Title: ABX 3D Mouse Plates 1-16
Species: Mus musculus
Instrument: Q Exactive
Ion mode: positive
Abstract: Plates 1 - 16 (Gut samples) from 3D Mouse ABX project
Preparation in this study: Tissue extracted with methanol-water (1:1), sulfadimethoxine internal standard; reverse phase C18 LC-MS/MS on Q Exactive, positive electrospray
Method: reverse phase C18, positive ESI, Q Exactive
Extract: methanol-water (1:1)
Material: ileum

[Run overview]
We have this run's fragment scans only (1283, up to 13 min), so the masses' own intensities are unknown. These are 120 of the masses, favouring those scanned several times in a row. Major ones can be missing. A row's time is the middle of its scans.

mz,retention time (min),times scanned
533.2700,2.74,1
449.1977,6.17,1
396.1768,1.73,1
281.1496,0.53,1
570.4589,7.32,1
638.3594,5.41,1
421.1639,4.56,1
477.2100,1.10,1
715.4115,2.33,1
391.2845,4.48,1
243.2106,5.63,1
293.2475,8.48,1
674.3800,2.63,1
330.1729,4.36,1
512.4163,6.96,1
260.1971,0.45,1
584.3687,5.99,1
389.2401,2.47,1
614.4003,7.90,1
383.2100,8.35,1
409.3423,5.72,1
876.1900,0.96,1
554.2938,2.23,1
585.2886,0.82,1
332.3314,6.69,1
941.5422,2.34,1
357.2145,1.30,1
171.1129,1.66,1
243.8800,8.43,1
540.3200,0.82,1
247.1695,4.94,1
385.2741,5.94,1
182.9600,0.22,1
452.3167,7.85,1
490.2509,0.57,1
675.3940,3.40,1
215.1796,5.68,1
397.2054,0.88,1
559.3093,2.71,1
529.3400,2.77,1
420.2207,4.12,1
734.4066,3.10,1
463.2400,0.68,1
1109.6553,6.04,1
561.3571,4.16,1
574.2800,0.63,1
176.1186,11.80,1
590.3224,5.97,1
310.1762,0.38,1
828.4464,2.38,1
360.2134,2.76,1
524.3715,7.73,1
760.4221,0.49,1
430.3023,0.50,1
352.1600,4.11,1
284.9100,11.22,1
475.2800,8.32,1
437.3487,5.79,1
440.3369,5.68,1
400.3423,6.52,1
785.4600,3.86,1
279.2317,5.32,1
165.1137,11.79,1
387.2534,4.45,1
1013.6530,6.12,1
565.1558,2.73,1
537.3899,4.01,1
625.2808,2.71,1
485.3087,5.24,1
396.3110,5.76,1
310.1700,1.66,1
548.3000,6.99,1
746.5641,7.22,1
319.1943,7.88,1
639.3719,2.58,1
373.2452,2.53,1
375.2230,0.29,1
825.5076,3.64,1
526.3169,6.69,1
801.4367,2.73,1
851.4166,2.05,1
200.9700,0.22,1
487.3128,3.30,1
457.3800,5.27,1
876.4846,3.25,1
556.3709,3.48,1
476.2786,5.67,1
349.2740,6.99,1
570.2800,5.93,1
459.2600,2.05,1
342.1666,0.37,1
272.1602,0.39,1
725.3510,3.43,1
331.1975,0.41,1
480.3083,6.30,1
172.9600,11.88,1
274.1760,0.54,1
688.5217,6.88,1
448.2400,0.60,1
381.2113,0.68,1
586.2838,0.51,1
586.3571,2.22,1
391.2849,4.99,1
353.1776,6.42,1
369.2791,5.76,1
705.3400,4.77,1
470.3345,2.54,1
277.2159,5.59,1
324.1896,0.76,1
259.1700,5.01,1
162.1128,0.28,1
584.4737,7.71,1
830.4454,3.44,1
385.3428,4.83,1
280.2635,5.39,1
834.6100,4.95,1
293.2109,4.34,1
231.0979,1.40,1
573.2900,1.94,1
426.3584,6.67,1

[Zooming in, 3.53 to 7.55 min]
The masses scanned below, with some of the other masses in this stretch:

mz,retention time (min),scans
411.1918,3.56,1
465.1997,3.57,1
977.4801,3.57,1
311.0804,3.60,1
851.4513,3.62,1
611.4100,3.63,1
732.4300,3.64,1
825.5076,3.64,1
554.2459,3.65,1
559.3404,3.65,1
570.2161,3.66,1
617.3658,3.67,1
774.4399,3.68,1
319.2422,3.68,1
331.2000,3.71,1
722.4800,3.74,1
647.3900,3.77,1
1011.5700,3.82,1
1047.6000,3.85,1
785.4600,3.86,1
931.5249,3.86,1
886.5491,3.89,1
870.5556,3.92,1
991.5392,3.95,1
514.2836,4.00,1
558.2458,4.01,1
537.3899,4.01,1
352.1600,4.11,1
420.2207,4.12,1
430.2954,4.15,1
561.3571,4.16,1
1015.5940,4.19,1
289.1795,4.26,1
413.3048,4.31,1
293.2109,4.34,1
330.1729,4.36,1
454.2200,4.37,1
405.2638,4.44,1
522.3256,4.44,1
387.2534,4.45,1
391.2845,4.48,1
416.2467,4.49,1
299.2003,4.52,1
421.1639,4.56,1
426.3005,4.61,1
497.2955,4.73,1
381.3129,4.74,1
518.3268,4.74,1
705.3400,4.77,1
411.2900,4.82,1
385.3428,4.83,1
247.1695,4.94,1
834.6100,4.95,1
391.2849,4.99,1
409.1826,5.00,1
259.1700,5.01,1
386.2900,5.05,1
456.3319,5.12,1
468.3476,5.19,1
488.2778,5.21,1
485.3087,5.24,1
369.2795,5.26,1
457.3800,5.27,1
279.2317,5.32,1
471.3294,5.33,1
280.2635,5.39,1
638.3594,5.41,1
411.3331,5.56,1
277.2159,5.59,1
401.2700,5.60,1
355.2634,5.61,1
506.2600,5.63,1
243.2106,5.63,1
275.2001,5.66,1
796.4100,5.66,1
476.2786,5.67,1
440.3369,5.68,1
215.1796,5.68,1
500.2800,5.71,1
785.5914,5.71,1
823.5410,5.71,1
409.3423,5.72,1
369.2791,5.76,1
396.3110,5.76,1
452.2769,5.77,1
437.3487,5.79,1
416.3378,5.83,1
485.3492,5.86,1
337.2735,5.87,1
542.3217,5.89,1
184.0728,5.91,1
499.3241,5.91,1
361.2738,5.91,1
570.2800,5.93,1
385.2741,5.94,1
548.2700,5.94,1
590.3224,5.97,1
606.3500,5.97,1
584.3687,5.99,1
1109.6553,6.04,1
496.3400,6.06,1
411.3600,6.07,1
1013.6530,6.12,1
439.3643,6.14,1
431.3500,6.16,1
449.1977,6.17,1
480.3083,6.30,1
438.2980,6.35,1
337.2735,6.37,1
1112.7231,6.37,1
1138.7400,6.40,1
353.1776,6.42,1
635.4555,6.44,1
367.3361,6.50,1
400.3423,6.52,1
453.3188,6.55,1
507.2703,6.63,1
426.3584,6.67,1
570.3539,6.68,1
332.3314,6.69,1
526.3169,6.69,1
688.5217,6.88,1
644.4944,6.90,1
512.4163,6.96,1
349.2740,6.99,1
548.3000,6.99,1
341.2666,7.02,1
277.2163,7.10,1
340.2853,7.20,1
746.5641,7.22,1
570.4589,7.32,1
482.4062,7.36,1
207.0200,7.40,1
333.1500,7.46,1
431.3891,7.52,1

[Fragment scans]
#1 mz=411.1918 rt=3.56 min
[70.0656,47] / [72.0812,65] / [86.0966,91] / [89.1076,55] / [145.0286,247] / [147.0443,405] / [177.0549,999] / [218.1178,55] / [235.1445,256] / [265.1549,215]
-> [M+H]+ of C23H26N2O5, probably COc1cc(C=CC(=O)NCCCCNC(=O)C=Cc2ccc(O)cc2)ccc1O. Confidence 0.72. Likely class: Cinnamic acids and derivatives.
Annotated peaks:
- 265.1549 = C14H21N2O3+
- 235.1445 = C13H19N2O2+ from *NCCCCNC(=O)C=Cc1ccc(O)cc1
- 218.1178 = C13H16NO2+ from *CCCCNC(=O)C=Cc1ccc(O)cc1
- 177.0549 = C10H9O3+ feruloyl acylium
- 147.0443 = C9H7O2+ coumaroyl acylium
- 145.0286 = C9H5O2+
- 89.1076 = C4H13N2+
- 86.0966 = C5H12N+
- 72.0812 = C4H10N+
- 70.0656 = C4H8N+
Chance of each structure for C23H26N2O5 [M+H]+:
- COc1cc(C=CC(=O)NCCCCNC(=O)C=Cc2ccc(O)cc2)ccc1O, p=72%
- Coumaroyl feruloylputrescine, COc1cc(C=CC(=O)N(CCCCN)C(=O)C=Cc2ccc(O)cc2)ccc1O, p=4%
- something else, p=24%

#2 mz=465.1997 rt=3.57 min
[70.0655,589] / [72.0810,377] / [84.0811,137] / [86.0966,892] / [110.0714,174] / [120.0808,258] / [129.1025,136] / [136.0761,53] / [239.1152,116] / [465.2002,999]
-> Ion C24H30N2NaO6+, likely [M+Na]+ of C24H30N2O6; structure open. Another ion of the same compound would help confirm this. Confidence 0.88.
Annotated peaks:
- 465.2002 = precursor
- 239.1152 = C13H16N2NaO+
- 136.0761 = C8H10NO+
- 120.0808 = C8H10N+
- 86.0966 = C5H12N+
- 84.0811 = C5H10N+
- 72.0810 = C4H10N+
- 70.0655 = C4H8N+

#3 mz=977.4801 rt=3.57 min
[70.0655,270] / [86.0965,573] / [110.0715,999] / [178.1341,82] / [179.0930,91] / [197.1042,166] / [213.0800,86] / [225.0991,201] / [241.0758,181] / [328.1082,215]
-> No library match. Formula: undetermined. Small ions: 110.0715 C5H8N3+, 86.0965 C5H12N+, 70.0655 C4H8N+. Possible markers: 110.0715 (histidine immonium), 86.0965 (leucine or isoleucine immonium), 70.0655 (proline immonium).

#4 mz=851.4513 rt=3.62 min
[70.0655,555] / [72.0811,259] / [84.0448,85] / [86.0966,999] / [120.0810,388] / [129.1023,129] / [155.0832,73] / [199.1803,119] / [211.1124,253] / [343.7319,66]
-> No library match. Formula: undetermined. Small ions: 120.0810 C8H10N+, 86.0966 C5H12N+, 84.0448 C4H6NO+, 72.0811 C4H10N+, 70.0655 C4H8N+. Possible markers: 120.0810 (phenylalanine immonium), 86.0966 (leucine or isoleucine immonium), 70.0655 (proline immonium).

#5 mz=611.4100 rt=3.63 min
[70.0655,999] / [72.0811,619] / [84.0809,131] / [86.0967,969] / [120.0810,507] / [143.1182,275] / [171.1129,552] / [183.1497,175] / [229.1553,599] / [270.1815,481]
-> Ion C30H55N6O7+, likely [M+H]+ of C30H54N6O7; structure open. Confidence 0.96.
Annotated peaks:
- 270.1815 = C13H24N3O3+
- 229.1553 = C11H21N2O3+
- 183.1497 = C10H19N2O+
- 171.1129 = C8H15N2O2+
- 143.1182 = C7H15N2O+
- 120.0810 = C8H10N+
- 86.0967 = C5H12N+
- 84.0809 = C5H10N+
- 72.0811 = C4H10N+
- 70.0655 = C4H8N+

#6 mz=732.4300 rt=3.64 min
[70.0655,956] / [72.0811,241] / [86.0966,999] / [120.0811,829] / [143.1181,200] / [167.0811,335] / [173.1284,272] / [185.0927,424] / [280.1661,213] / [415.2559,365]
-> Ion C36H58N7O9+, likely [M+H]+ of C36H57N7O9; structure open. A better scan would help confirm this. Confidence 0.89.
Annotated peaks:
- 415.2559 = C19H35N4O6+
- 280.1661 = C14H22N3O3+
- 185.0927 = C8H13N2O3+
- 173.1284 = C8H17N2O2+
- 167.0811 = C8H11N2O2+
- 143.1181 = C7H15N2O+
- 120.0811 = C8H10N+
- 86.0966 = C5H12N+
- 72.0811 = C4H10N+
- 70.0655 = C4H8N+

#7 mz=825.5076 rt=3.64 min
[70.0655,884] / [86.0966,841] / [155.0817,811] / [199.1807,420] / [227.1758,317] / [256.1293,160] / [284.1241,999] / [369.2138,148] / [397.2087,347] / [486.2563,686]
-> Ion formula probably C39H69N8O11+. Confidence 0.77.
Annotated peaks:
- 486.2563 = C21H36N5O8+
- 284.1241 = C12H18N3O5+
- 256.1293 = C11H18N3O4+
- 227.1758 = C12H23N2O2+
- 199.1807 = C11H23N2O+
- 155.0817 = C7H11N2O2+
- 86.0966 = C5H12N+
- 70.0655 = C4H8N+

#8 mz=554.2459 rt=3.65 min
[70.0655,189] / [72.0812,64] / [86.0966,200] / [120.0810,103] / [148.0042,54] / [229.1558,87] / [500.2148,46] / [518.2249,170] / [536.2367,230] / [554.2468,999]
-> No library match. Formula: undetermined. Losses from the precursor: H2O to 536.2367, 2 H2O to 518.2249, 3 H2O to 500.2148. Small ions: 120.0810 C8H10N+, 86.0966 C5H12N+, 72.0812 C4H10N+, 70.0655 C4H8N+. Possible markers: 120.0810 (phenylalanine immonium), 86.0966 (leucine or isoleucine immonium), 70.0655 (proline immonium).

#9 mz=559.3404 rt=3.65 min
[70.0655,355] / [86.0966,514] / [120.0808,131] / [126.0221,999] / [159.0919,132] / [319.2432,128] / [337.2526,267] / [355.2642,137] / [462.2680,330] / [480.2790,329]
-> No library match. Formula: undetermined. Small ions: 159.0919 C10H11N2+, 120.0808 C8H10N+, 86.0966 C5H12N+, 70.0655 C4H8N+. Possible markers: 86.0966 (leucine or isoleucine immonium), 70.0655 (proline immonium).

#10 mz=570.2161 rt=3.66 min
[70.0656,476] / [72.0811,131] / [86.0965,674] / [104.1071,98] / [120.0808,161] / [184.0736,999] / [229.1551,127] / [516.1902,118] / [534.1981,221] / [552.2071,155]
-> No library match. Formula: undetermined. Losses from the precursor: H2O to 552.2071. Small ions: 120.0808 C8H10N+, 104.1071 C5H14NO+, 86.0965 C5H12N+, 72.0811 C4H10N+, 70.0656 C4H8N+. Possible markers: 120.0808 (phenylalanine immonium), 70.0656 (proline immonium).

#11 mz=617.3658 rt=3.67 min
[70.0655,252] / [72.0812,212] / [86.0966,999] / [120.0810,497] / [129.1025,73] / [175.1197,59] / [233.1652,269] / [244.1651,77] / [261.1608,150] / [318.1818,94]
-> Ion formula probably C31H49N6O7+. Confidence 0.90. Likely class: Polypeptides. A better scan would help confirm this.
Annotated peaks:
- 318.1818 = C17H24N3O3+
- 261.1608 = C15H21N2O2+
- 244.1651 = C11H22N3O3+
- 233.1652 = C14H21N2O+
- 175.1197 = C6H15N4O2+
- 120.0810 = C8H10N+
- 86.0966 = C5H12N+
- 72.0812 = C4H10N+
- 70.0655 = C4H8N+

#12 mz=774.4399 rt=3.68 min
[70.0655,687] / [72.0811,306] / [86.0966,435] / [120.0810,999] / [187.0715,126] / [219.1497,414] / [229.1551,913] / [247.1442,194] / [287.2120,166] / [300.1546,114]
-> Ion C38H60N7O10+, likely [M+H]+ of C38H59N7O10; structure open. Confidence 0.88.
Annotated peaks:
- 287.2120 = C18H27N2O+
- 247.1442 = C14H19N2O2+
- 229.1551 = C11H21N2O3+
- 219.1497 = C13H19N2O+
- 187.0715 = C7H11N2O4+
- 120.0810 = C8H10N+
- 86.0966 = C5H12N+
- 72.0811 = C4H10N+
- 70.0655 = C4H8N+

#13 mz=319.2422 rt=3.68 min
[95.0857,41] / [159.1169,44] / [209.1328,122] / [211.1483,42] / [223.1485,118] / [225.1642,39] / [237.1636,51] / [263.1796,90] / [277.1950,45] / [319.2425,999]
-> Ion formula probably C24H31+. This spectrum alone may not be enough to confirm it. Confidence 0.68.
Annotated peaks:
- 319.2425 = precursor
- 277.1950 = C21H25+
- 263.1796 = C20H23+
- 237.1636 = C18H21+
- 225.1642 = C17H21+
- 223.1485 = C17H19+
- 211.1483 = C16H19+
- 209.1328 = C16H17+
- 159.1169 = C12H15+
- 95.0857 = C7H11+

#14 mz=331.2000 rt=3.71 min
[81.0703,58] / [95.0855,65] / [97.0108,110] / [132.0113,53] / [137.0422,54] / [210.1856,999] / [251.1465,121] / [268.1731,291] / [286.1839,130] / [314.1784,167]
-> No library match. Formula: undetermined. Small ions: 95.0855 C7H11+, 81.0703 C6H9+.

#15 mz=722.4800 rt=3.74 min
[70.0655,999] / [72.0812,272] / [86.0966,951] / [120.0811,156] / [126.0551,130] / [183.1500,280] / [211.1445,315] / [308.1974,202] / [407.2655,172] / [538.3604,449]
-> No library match. Formula: undetermined. Small ions: 126.0551 C6H8NO2+, 120.0811 C8H10N+, 86.0966 C5H12N+, 72.0812 C4H10N+, 70.0655 C4H8N+. Possible markers: 120.0811 (phenylalanine immonium), 86.0966 (leucine or isoleucine immonium), 70.0655 (proline immonium).

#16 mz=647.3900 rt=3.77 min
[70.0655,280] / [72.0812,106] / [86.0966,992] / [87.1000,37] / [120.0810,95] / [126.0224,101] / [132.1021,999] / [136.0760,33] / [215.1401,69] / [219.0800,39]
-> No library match. Formula: undetermined. Small ions: 132.1021 C6H14NO2+, 120.0810 C8H10N+, 86.0966 C5H12N+, 72.0812 C4H10N+, 70.0655 C4H8N+. Possible markers: 86.0966 (leucine or isoleucine immonium), 70.0655 (proline immonium).

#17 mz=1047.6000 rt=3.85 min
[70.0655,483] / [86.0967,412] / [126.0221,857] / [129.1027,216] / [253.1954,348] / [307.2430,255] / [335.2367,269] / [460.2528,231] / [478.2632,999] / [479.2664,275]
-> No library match. Formula: undetermined. Small ions: 86.0967 C5H12N+, 70.0655 C4H8N+. Possible markers: 86.0967 (leucine or isoleucine immonium), 70.0655 (proline immonium).

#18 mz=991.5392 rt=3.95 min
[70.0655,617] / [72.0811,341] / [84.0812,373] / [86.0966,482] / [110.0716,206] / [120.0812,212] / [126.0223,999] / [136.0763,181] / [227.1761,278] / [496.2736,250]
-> Ion formula C52H83N2O12S2+; adduct and structure open. Confidence 0.93. Likely class: Steroids and steroid derivatives. Another ion of the same compound would help confirm this.
Annotated peaks:
- 496.2736 = C26H42NO6S+
- 227.1761 = C12H23N2O2+
- 136.0763 = C8H10NO+
- 126.0223 = C2H8NO3S+
- 120.0812 = C8H10N+
- 86.0966 = C5H12N+
- 84.0812 = C5H10N+
- 72.0811 = C4H10N+
- 70.0655 = C4H8N+

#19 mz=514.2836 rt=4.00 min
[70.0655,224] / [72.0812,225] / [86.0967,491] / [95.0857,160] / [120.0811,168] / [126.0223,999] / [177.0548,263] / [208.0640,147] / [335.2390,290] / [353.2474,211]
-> Ion C26H44NO7S+, likely [M+H]+ of C26H43NO7S; structure open. Confidence 0.88.
Annotated peaks:
- 353.2474 = C24H33O2+
- 335.2390 = C24H31O+
- 208.0640 = C7H14NO4S+
- 177.0548 = C10H9O3+
- 126.0223 = C2H8NO3S+
- 120.0811 = C8H10N+
- 95.0857 = C7H11+
- 86.0967 = C5H12N+
- 72.0812 = C4H10N+
- 70.0655 = C4H8N+
Chance of each structure for C26H43NO7S [M+H]+:
- 7-oxo-taurodeoxycholate, CC(CCC(=O)NCCS(=O)(=O)O)C1CCC2C3C(=O)CC4CC(O)CCC4(C)C3CC(O)C12C, p=18%
- CC(CCC(=O)NCCS(=O)(=O)O)C1CCC2C3C(=O)C(O)C4CC(O)CCC4(C)C3CCC12C (in silico), p=4%
- CC(CCC(=O)NCCS(=O)(=O)O)C1CC(O)C2=C3CCC4CC(O)CCC4(C)C3CC(O)C21C (in silico), p=3%
- something else, p=75%

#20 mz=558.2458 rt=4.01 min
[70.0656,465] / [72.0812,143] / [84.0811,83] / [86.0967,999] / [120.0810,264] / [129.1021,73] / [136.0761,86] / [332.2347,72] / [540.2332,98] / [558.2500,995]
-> Elutes with scan 19, and the two masses fit one molecule, C26H43NO7S, as [M+H]+ there and [M+2Na-H]+ here. Without that clue: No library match. Formula: undetermined. Small ions: 136.0761 C8H10NO+, 120.0810 C8H10N+, 86.0967 C5H12N+, 84.0811 C5H10N+, 72.0812 C4H10N+, 70.0656 C4H8N+. Possible markers: 120.0810 (phenylalanine immonium), 86.0967 (leucine or isoleucine immonium), 70.0656 (proline immonium).

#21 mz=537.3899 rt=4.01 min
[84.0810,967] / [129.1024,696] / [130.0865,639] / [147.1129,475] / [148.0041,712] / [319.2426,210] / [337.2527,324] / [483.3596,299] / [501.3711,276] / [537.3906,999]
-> Likely Lys-CA, CC(CCC(=O)NC(CCCCN)C(=O)O)C1CCC2C3C(O)CC4CC(O)CCC4(C)C3CC(O)C12C or a close isomer (C30H52N2O6, [M+H]+). Confidence 0.81. Likely class: Steroids and steroid derivatives.
Annotated peaks:
- 537.3906 = precursor
- 501.3711 = C30H49N2O4+
- 483.3596 = C30H47N2O3+
- 147.1129 = C6H15N2O2+
- 130.0865 = C6H12NO2+
- 84.0810 = C5H10N+
Chance of each structure for C30H52N2O6 [M+H]+:
- Lys-CA, CC(CCC(=O)NC(CCCCN)C(=O)O)C1CCC2C3C(O)CC4CC(O)CCC4(C)C3CC(O)C12C, p=31%
- something else, p=69%

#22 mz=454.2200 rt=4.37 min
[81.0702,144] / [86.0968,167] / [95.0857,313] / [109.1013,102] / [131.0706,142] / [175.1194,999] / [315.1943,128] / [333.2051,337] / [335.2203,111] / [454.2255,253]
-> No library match. Formula: undetermined. Small ions: 131.0706 C6H11O3+, 109.1013 C8H13+, 95.0857 C7H11+, 86.0968 C5H12N+, 81.0702 C6H9+. Possible markers: 86.0968 (leucine or isoleucine immonium).

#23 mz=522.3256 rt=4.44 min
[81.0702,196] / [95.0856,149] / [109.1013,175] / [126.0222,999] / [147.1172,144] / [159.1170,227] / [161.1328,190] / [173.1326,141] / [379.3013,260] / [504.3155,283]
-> Level 3: related to the [M+H-2H2O]+ ion of (((7a,12b)-7,12-dihydroxy-24-oxocholan-24-yl)amino)ethanesulfonic acid, CC(CCC(=O)NCCS(=O)(=O)O)C1CCC2C3C(O)CC4CCCCC4(C)C3CC(O)C12C, with +C3H6O (+58.0419 Da). That gives C29H48NO5S+. The link is tentative.
Annotated peaks:
- 379.3013 = C27H39O+
- 173.1326 = C13H17+
- 161.1328 = C12H17+
- 159.1170 = C12H15+
- 147.1172 = C11H15+
- 126.0222 = C2H8NO3S+
- 109.1013 = C8H13+
- 95.0856 = C7H11+
- 81.0702 = C6H9+

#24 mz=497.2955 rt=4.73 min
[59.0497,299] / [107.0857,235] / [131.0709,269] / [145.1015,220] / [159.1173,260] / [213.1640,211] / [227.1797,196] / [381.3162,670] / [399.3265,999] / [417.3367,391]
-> Ion formula C27H45O6S+; adduct and structure open. Confidence 1.00.
Annotated peaks:
- 417.3367 = C27H45O3+
- 399.3265 = C27H43O2+
- 227.1797 = C17H23+
- 213.1640 = C16H21+
- 159.1173 = C12H15+
- 145.1015 = C11H13+
- 131.0709 = C6H11O3+
- 107.0857 = C8H11+
- 59.0497 = C3H7O+

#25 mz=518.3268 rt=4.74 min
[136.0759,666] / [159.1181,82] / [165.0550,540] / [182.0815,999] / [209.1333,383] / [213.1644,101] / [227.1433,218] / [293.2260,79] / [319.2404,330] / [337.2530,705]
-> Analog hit: Tyr-HDCA | CC(CCC(=O)NC(Cc1ccc(O)cc1)C(=O)O)C1CCC2C3CC(O)C4CC(O)CCC4(C)C3CCC12C | [M+H-2H2O]+ | delta -2.0157 | -H2. Ion formula C33H44NO4+. The formula is firmer than the structure.
Annotated peaks:
- 337.2530 = C24H33O+
- 227.1433 = C16H19O+
- 213.1644 = C16H21+
- 209.1333 = C16H17+
- 182.0815 = C9H12NO3+
- 165.0550 = C9H9O3+
- 159.1181 = C12H15+
- 136.0759 = C8H10NO+

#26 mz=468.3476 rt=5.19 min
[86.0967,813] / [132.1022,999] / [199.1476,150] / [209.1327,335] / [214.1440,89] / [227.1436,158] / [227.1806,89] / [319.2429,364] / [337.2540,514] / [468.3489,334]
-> Level 3: related to the [M+H-2H2O]+ ion of Ile-HDCA, CCC(C)C(NC(=O)CCC(C)C1CCC2C3CC(O)C4CC(O)CCC4(C)C3CCC12C)C(=O)O, with -H2 (-2.0157 Da). Ion formula C30H46NO3+. The formula is firmer than the structure.
Annotated peaks:
- 468.3489 = precursor
- 337.2540 = C24H33O+
- 319.2429 = C24H31+
- 227.1806 = C17H23+
- 214.1440 = C11H20NO3+
- 209.1327 = C16H17+
- 199.1476 = C15H19+
- 132.1022 = C6H14NO2+
- 86.0967 = C5H12N+

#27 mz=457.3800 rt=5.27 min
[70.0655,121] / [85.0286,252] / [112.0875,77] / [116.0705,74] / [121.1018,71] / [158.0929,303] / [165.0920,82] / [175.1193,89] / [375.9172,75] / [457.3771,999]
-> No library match. Formula: undetermined. Small ions: 165.0920 C10H13O2+, 121.1018 C9H13+, 116.0705 C5H10NO2+, 85.0286 C4H5O2+, 70.0655 C4H8N+. Possible markers: 70.0655 (proline immonium).

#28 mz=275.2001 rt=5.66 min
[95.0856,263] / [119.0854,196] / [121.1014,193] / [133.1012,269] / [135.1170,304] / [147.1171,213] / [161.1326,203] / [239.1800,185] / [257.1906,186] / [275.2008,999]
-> Ion formula C18H27O2+; adduct and structure open. Confidence 1.00.
Annotated peaks:
- 275.2008 = precursor
- 257.1906 = C18H25O+
- 239.1800 = C18H23+
- 161.1326 = C12H17+
- 147.1171 = C11H15+
- 135.1170 = C10H15+
- 133.1012 = C10H13+
- 121.1014 = C9H13+
- 119.0854 = C9H11+
- 95.0856 = C7H11+

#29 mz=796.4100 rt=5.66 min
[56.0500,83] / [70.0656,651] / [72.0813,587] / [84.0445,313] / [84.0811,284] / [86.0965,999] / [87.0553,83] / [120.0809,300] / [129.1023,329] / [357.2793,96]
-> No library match. Formula: undetermined. Small ions: 120.0809 C8H10N+, 87.0553 C3H7N2O+, 86.0965 C5H12N+, 84.0811 C5H10N+, 84.0445 C4H6NO+, 72.0813 C4H10N+, 70.0656 C4H8N+, 56.0500 C3H6N+. Possible markers: 120.0809 (phenylalanine immonium), 86.0965 (leucine or isoleucine immonium), 84.0811 (lysine or pipecolate immonium).

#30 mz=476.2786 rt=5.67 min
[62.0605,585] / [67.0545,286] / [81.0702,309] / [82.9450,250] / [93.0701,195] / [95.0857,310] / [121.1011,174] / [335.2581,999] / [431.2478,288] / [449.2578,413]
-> lysophosphatidylethanolamine; LPE 18:3; C23H42NO7P; [M+H]+.
Annotated peaks:
- 335.2581 = C21H35O3+
- 121.1011 = C9H13+
- 95.0857 = C7H11+
- 93.0701 = C7H9+
- 81.0702 = C6H9+
- 67.0545 = C5H7+
- 62.0605 = C2H8NO+

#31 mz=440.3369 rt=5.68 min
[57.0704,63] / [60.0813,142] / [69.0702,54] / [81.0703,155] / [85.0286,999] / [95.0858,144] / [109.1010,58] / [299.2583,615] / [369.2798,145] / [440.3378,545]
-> Fragments are those of a acylcarnitine. Mass fits CAR 18:2;O, C25H45NO5, as [M+H]+.
Annotated peaks:
- 440.3378 = precursor
- 369.2798 = C25H37O2+
- 299.2583 = C18H35O3+
- 109.1010 = C8H13+
- 95.0858 = C7H11+
- 85.0286 = C4H5O2+
- 81.0703 = C6H9+
- 69.0702 = C5H9+
- 60.0813 = C3H10N+
- 57.0704 = C4H9+

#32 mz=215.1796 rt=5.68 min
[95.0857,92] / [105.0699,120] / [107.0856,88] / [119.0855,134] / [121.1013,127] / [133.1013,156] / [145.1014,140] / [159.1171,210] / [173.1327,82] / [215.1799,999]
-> Ion formula C16H23+; adduct and structure open. Confidence 1.00.
Annotated peaks:
- 215.1799 = precursor
- 173.1327 = C13H17+
- 159.1171 = C12H15+
- 145.1014 = C11H13+
- 133.1013 = C10H13+
- 121.1013 = C9H13+
- 119.0855 = C9H11+
- 107.0856 = C8H11+
- 105.0699 = C8H9+
- 95.0857 = C7H11+

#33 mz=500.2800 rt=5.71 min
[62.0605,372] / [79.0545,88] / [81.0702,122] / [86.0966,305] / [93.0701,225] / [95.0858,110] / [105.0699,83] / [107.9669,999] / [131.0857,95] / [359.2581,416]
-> LPE 20:5, C25H42NO7P, [M+H]+; lysophosphatidylethanolamine by its class-specific fragments. Double-bond position and branching are not determined.
Annotated peaks:
- 359.2581 = C23H35O3+
- 131.0857 = C10H11+
- 105.0699 = C8H9+
- 95.0858 = C7H11+
- 93.0701 = C7H9+
- 81.0702 = C6H9+
- 79.0545 = C6H7+
- 62.0605 = C2H8NO+

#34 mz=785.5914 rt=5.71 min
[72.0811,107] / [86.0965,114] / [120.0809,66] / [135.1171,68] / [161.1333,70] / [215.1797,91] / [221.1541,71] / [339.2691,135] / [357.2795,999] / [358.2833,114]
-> Deoxycholic acid, C24H40O4, [2M+H]+, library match (level 2). SMILES CC(CCC(=O)O)C1CCC2C3CCC4CC(O)CCC4(C)C3CC(O)C12C Could also be ChenoDeoxyCholic acid (CC(CCC(=O)O)C1CCC2C3C(O)CC4CC(O)CCC4(C)C3CCC12C).
Annotated peaks:
- 357.2795 = C24H37O2+
- 339.2691 = C24H35O+
- 221.1541 = C14H21O2+
- 215.1797 = C16H23+
- 161.1333 = C12H17+
- 135.1171 = C10H15+

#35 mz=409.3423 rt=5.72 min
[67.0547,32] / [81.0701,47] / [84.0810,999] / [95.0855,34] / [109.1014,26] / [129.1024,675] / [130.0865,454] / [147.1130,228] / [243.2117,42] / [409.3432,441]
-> Lipid FA 18:2 amide of lysine (C24H44N2O3, [M+H]+), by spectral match.
Annotated peaks:
- 409.3432 = precursor
- 147.1130 = C6H15N2O2+
- 130.0865 = C6H12NO2+
- 109.1014 = C8H13+
- 95.0855 = C7H11+
- 84.0810 = C5H10N+
- 81.0701 = C6H9+
- 67.0547 = C5H7+

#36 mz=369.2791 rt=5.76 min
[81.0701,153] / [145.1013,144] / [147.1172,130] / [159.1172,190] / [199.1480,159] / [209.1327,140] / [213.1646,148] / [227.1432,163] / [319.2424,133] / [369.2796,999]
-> Ion C25H37O2+, likely [M+H-2H2O]+ of C25H40O4; structure open. Confidence 0.85.
Annotated peaks:
- 369.2796 = precursor
- 319.2424 = C24H31+
- 227.1432 = C16H19O+
- 213.1646 = C16H21+
- 209.1327 = C16H17+
- 199.1480 = C15H19+
- 159.1172 = C12H15+
- 147.1172 = C11H15+
- 145.1013 = C11H13+
- 81.0701 = C6H9+

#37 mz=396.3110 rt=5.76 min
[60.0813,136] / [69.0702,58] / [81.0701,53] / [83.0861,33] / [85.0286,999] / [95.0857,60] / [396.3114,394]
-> Ion formula C23H42NO4+; adduct and structure open. Confidence 1.00.
Annotated peaks:
- 396.3114 = precursor
- 95.0857 = C7H11+
- 85.0286 = C4H5O2+
- 81.0701 = C6H9+
- 69.0702 = C5H9+
- 60.0813 = C3H10N+

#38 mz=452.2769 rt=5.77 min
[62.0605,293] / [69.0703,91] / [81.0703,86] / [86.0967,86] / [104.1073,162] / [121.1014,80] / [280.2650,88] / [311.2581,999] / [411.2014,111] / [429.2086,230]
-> Ion formula C21H43NO7P+; adduct and structure open. Confidence 1.00. Likely class: Glycerophospholipids.
Annotated peaks:
- 311.2581 = C19H35O3+
- 280.2650 = C18H34NO+
- 121.1014 = C9H13+
- 104.1073 = C5H14NO+
- 86.0967 = C5H12N+
- 81.0703 = C6H9+
- 69.0703 = C5H9+
- 62.0605 = C2H8NO+

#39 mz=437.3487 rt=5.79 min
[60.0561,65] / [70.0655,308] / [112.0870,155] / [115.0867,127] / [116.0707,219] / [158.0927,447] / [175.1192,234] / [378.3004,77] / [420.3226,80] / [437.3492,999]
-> Ion C24H45N4O3+, likely [M+H]+ of C24H44N4O3; structure open. Confidence 0.99. Likely class: Carboxylic acids and derivatives.
Annotated peaks:
- 437.3492 = precursor
- 420.3226 = C24H42N3O3+
- 378.3004 = C23H40NO3+
- 175.1192 = C6H15N4O2+
- 158.0927 = C6H12N3O2+
- 116.0707 = C5H10NO2+
- 115.0867 = C5H11N2O+
- 112.0870 = C5H10N3+
- 70.0655 = C4H8N+

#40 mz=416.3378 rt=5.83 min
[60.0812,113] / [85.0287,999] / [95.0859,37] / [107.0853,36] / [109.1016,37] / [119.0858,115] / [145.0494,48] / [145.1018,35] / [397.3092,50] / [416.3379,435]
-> Lipid: CAR 16:0;O (C23H45NO5, [M+H]+).
Annotated peaks:
- 416.3379 = precursor
- 145.0494 = C6H9O4+
- 119.0858 = C9H11+
- 85.0287 = C4H5O2+
- 60.0812 = C3H10N+

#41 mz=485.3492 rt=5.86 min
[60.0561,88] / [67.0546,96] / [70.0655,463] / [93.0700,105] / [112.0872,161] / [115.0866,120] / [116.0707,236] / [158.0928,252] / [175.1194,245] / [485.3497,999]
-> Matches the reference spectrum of FA 22:6 amide of arginine: C28H44N4O3, ion [M+H]+.
Annotated peaks:
- 485.3497 = precursor
- 175.1194 = C6H15N4O2+
- 158.0928 = C6H12N3O2+
- 116.0707 = C5H10NO2+
- 115.0866 = C5H11N2O+
- 112.0872 = C5H10N3+
- 93.0700 = C7H9+
- 70.0655 = C4H8N+
- 67.0546 = C5H7+

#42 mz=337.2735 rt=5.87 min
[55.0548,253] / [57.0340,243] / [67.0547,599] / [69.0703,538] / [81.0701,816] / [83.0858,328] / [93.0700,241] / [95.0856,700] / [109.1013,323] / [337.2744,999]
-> Ion formula C21H37O3+; adduct and structure open. Possibly formed in the source. Confidence 1.00.
Annotated peaks:
- 337.2744 = precursor
- 109.1013 = C8H13+
- 95.0856 = C7H11+
- 93.0700 = C7H9+
- 83.0858 = C6H11+
- 81.0701 = C6H9+
- 69.0703 = C5H9+
- 67.0547 = C5H7+
- 57.0340 = C3H5O+
- 55.0548 = C4H7+

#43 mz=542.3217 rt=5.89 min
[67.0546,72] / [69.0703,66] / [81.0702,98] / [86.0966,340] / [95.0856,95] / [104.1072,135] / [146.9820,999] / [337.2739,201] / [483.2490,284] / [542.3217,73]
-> Ion C26H50NNaO7P+, likely [M+Na]+ of C26H50NO7P; structure open. Confidence 0.97. Likely class: Glycerophospholipids.
Annotated peaks:
- 542.3217 = precursor
- 483.2490 = C23H41NaO7P+
- 337.2739 = C21H37O3+
- 146.9820 = C2H5NaO4P+
- 104.1072 = C5H14NO+
- 95.0856 = C7H11+
- 86.0966 = C5H12N+
- 81.0702 = C6H9+
- 69.0703 = C5H9+
- 67.0546 = C5H7+

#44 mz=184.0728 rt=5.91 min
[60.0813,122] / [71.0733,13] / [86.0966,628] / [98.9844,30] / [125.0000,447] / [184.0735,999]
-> Ion formula C5H15NO4P+; adduct and structure open. Confidence 1.00.
Annotated peaks:
- 184.0735 = precursor
- 125.0000 = C2H6O4P+
- 98.9844 = H4O4P+
- 86.0966 = C5H12N+
- 60.0813 = C3H10N+

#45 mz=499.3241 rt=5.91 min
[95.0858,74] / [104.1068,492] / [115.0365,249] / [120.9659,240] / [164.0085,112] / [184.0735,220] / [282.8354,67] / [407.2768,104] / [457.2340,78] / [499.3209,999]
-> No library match. Formula: undetermined. Small ions: 104.1068 C5H14NO+, 95.0858 C7H11+. Possible markers: 104.1068 (choline).

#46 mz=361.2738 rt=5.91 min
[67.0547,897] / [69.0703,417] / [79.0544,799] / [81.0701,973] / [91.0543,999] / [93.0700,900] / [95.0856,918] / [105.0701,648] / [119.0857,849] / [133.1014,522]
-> Ion formula C23H37O3+; adduct and structure open. Confidence 1.00.
Annotated peaks:
- 133.1014 = C10H13+
- 119.0857 = C9H11+
- 105.0701 = C8H9+
- 95.0856 = C7H11+
- 93.0700 = C7H9+
- 91.0543 = C7H7+
- 81.0701 = C6H9+
- 79.0544 = C6H7+
- 69.0703 = C5H9+
- 67.0547 = C5H7+

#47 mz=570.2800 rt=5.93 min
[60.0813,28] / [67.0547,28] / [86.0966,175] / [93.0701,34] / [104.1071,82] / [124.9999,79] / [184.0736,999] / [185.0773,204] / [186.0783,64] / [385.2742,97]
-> A weak lead: LPS 22:6, C28H44NO9P, [M+H]+. A better scan would help confirm this. Confidence 0.51.
Annotated peaks:
- 385.2742 = C25H37O3+
- 184.0736 = C5H15NO4P+
- 124.9999 = C2H6O4P+
- 104.1071 = C5H14NO+
- 86.0966 = C5H12N+

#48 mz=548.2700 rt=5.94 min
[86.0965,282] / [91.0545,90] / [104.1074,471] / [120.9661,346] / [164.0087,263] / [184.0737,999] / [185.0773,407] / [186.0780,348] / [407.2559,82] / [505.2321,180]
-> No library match. Formula: undetermined. Small ions: 104.1074 C5H14NO+, 91.0545 C7H7+, 86.0965 C5H12N+. Possible markers: 104.1074 (choline).

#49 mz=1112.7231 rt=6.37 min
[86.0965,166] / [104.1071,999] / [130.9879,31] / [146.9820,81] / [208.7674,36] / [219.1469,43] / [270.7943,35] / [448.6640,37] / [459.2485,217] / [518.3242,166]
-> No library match. Formula: undetermined. Small ions: 104.1071 C5H14NO+, 86.0965 C5H12N+. Possible markers: 104.1071 (choline), 86.0965 (leucine or isoleucine immonium).

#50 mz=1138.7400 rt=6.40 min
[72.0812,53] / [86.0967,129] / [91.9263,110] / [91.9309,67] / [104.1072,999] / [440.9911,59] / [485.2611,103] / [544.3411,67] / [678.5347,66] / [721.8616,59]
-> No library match. Formula: undetermined. Small ions: 104.1072 C5H14NO+, 86.0967 C5H12N+, 72.0812 C4H10N+. Possible markers: 104.1072 (choline).

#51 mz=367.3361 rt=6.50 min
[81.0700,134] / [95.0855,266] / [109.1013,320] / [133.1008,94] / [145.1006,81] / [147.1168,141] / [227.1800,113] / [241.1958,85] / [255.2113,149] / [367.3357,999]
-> Ion formula C27H43+; adduct and structure open. Confidence 0.99.
Annotated peaks:
- 367.3357 = precursor
- 255.2113 = C19H27+
- 241.1958 = C18H25+
- 227.1800 = C17H23+
- 147.1168 = C11H15+
- 145.1006 = C11H13+
- 133.1008 = C10H13+
- 109.1013 = C8H13+
- 95.0855 = C7H11+
- 81.0700 = C6H9+
Chance of each structure for C27H46O2 [M+H-2H2O]+:
- 15alpha-Hydroxycholestene, CC(C)CCCC(C)C1CC(O)C2=C3CCC4CC(O)CCC4(C)C3CCC21C, p=6%
- CC(C)CCCC(C)C1C(O)C=C2C3CCC4CC(O)CCC4(C)C3CCC21C, p=5%
- 5alpha-cholestan-7-oxo-3beta-ol, CC(C)CCCC(C)C1CCC2C3C(=O)CC4CC(O)CCC4(C)C3CCC12C, p=3%
- something else, p=86%

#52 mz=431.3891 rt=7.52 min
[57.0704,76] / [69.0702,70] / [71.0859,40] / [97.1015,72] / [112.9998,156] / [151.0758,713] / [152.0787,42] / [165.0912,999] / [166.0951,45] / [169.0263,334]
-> Ion formula C29H51O2+; adduct and structure open. Confidence 1.00.
Annotated peaks:
- 165.0912 = C10H13O2+
- 151.0758 = C9H11O2+
- 97.1015 = C7H13+
- 71.0859 = C5H11+
- 69.0702 = C5H9+
- 57.0704 = C4H9+
Chance of each structure for C29H50O2 [M+H]+:
- alpha-Tocopherol, Cc1c(C)c2c(c(C)c1O)CCC(C)(CCCC(C)CCCC(C)CCCC(C)C)O2, p=8%
- CCc1c(O)cc(C)c2c1CCC(C)(CCCC(C)CCCC(C)CCCC(C)C)O2, p=4%
- CC1=C(C)C(=O)C(CCC(C)(C)CCCC(C)CCCC(C)CCCC(C)C)=CC1=O (in silico), p=3%
- something else, p=85%

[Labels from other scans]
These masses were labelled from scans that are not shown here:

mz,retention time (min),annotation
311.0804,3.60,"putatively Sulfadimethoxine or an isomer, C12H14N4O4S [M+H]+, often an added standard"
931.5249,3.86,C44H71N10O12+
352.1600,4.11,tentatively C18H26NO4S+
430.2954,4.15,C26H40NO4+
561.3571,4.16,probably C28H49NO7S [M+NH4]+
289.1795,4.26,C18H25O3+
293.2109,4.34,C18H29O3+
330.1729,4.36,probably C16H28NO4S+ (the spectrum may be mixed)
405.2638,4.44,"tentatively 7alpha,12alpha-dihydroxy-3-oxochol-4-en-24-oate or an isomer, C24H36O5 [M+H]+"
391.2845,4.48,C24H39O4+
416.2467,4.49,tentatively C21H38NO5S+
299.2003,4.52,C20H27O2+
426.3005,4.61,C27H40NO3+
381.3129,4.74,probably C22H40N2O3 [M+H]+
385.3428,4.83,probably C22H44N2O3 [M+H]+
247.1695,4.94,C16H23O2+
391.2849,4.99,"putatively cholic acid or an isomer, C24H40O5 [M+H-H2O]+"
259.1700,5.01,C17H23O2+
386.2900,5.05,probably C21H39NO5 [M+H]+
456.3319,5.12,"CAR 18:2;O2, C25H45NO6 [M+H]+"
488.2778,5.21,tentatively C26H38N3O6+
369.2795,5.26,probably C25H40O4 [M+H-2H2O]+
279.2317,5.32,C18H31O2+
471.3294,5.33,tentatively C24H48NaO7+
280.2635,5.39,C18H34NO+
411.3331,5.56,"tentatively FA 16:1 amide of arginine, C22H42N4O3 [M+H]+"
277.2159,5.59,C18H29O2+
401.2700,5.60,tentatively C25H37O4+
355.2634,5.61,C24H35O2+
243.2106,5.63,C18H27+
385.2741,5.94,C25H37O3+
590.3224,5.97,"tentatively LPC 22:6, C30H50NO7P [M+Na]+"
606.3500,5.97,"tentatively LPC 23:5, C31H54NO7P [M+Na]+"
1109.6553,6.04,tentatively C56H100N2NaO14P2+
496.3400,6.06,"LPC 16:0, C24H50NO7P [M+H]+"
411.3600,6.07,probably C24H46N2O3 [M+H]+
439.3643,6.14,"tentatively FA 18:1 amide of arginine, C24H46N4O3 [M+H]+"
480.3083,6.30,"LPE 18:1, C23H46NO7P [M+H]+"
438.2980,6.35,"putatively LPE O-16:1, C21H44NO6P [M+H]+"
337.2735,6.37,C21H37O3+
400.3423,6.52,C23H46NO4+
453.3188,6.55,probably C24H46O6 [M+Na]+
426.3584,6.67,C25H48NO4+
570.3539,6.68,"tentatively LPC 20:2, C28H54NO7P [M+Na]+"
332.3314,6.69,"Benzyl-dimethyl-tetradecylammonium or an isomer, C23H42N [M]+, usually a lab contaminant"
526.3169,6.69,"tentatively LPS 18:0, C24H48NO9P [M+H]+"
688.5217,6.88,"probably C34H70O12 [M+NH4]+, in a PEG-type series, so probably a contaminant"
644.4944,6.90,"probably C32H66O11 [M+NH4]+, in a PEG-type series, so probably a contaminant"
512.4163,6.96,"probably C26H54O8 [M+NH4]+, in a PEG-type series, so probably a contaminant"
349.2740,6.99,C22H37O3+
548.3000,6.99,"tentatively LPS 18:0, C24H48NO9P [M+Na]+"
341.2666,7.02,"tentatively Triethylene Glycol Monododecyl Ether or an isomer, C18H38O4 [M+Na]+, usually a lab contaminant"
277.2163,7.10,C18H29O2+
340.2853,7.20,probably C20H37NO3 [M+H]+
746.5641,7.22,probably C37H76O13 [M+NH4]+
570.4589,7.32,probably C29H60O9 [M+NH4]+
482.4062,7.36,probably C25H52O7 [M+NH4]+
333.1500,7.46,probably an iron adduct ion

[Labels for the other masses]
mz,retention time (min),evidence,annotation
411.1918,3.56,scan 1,"likely COc1cc(C=CC(=O)NCCCCNC(=O)C=Cc2ccc(O)cc2)ccc1O, C23H26N2O5 [M+H]+"
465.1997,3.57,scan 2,probably C24H30N2O6 [M+Na]+
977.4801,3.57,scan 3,unassigned
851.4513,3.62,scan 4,unassigned
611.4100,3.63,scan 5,probably C30H54N6O7 [M+H]+
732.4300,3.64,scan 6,probably C36H57N7O9 [M+H]+
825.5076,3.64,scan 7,tentatively C39H69N8O11+
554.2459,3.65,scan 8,unassigned
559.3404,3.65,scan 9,unassigned
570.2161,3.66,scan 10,unassigned
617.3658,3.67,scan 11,tentatively C31H49N6O7+
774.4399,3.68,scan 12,probably C38H59N7O10 [M+H]+
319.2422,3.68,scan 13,tentatively C24H31+
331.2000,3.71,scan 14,unassigned
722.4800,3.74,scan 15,unassigned
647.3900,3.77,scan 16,unassigned
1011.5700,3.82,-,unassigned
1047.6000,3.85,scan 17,unassigned
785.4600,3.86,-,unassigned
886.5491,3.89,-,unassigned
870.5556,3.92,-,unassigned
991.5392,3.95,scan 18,probably C52H83N2O12S2+
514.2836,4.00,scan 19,probably C26H43NO7S [M+H]+
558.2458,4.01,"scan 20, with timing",probably [M+2Na-H]+ of the molecule that gives 514.2836 (C26H43NO7S)
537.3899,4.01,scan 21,"likely Lys-CA or an isomer, C30H52N2O6 [M+H]+"
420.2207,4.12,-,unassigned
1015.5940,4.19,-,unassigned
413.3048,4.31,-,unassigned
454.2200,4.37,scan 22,unassigned
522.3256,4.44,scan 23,C29H48NO5S+
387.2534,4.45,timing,probably [M+H-H2O]+ of the molecule that gives 405.2638 (C24H36O5)
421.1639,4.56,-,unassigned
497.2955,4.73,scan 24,C27H45O6S+
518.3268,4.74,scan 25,C33H44NO4+
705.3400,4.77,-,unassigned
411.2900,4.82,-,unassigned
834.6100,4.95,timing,probably [2M+NH4]+ of the molecule that gives 391.2849 (putatively cholic acid or an isomer)
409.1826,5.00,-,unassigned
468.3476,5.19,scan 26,C30H46NO3+
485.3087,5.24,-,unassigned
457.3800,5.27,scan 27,unassigned
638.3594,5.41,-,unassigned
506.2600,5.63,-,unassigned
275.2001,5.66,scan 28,C18H27O2+
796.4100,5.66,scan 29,unassigned
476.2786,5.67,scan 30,"LPE 18:3, C23H42NO7P [M+H]+"
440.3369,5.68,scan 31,"CAR 18:2;O, C25H45NO5 [M+H]+"
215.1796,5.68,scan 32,C16H23+
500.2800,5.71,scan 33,"LPE 20:5, C25H42NO7P [M+H]+"
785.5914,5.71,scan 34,"putatively Deoxycholic acid or an isomer, C24H40O4 [2M+H]+"
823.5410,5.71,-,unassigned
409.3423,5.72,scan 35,"putatively FA 18:2 amide of lysine, C24H44N2O3 [M+H]+"
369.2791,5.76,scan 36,probably C25H40O4 [M+H-2H2O]+
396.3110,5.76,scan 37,C23H42NO4+
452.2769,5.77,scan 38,C21H43NO7P+
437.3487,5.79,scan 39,probably C24H44N4O3 [M+H]+
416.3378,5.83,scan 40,"CAR 16:0;O, C23H45NO5 [M+H]+"
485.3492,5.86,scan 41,"putatively FA 22:6 amide of arginine, C28H44N4O3 [M+H]+"
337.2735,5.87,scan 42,C21H37O3+
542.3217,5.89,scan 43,probably C26H50NO7P [M+Na]+
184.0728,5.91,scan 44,C5H15NO4P+
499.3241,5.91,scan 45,unassigned
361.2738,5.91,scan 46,C23H37O3+
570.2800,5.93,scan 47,"tentatively LPS 22:6, C28H44NO9P [M+H]+"
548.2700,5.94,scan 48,unassigned
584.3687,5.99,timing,probably [M+H]+ of the molecule that gives 606.3500 (tentatively LPC 23:5)
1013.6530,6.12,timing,probably [2M+Na]+ of the molecule that gives 496.3400 (LPC 16:0)
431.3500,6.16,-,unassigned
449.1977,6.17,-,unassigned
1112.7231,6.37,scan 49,unassigned
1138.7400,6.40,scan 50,unassigned
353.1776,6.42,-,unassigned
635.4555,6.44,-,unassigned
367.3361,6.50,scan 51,C27H43+
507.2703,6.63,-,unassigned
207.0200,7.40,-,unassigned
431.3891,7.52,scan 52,C29H51O2+

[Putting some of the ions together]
- At 4.00 min, 2 masses probably come from one molecule, C26H43NO7S: 514.2836 [M+H]+ and 558.2458 [M+2Na-H]+.
- At 4.44 min, 2 masses probably come from one molecule, tentatively 7alpha,12alpha-dihydroxy-3-oxochol-4-en-24-oate or an isomer (C24H36O5): 405.2638 [M+H]+ and 387.2534 [M+H-H2O]+.
- At 4.99 min, 2 masses probably come from one molecule, putatively cholic acid or an isomer (C24H40O5): 391.2849 [M+H-H2O]+ and 834.6100 [2M+NH4]+.
- At 5.97 min, 2 masses probably come from one molecule, tentatively LPC 23:5 (C31H54NO7P): 606.3500 [M+Na]+ and 584.3687 [M+H]+.
- At 6.06 min, 2 masses probably come from one molecule, LPC 16:0 (C24H50NO7P): 496.3400 [M+H]+ and 1013.6530 [2M+Na]+.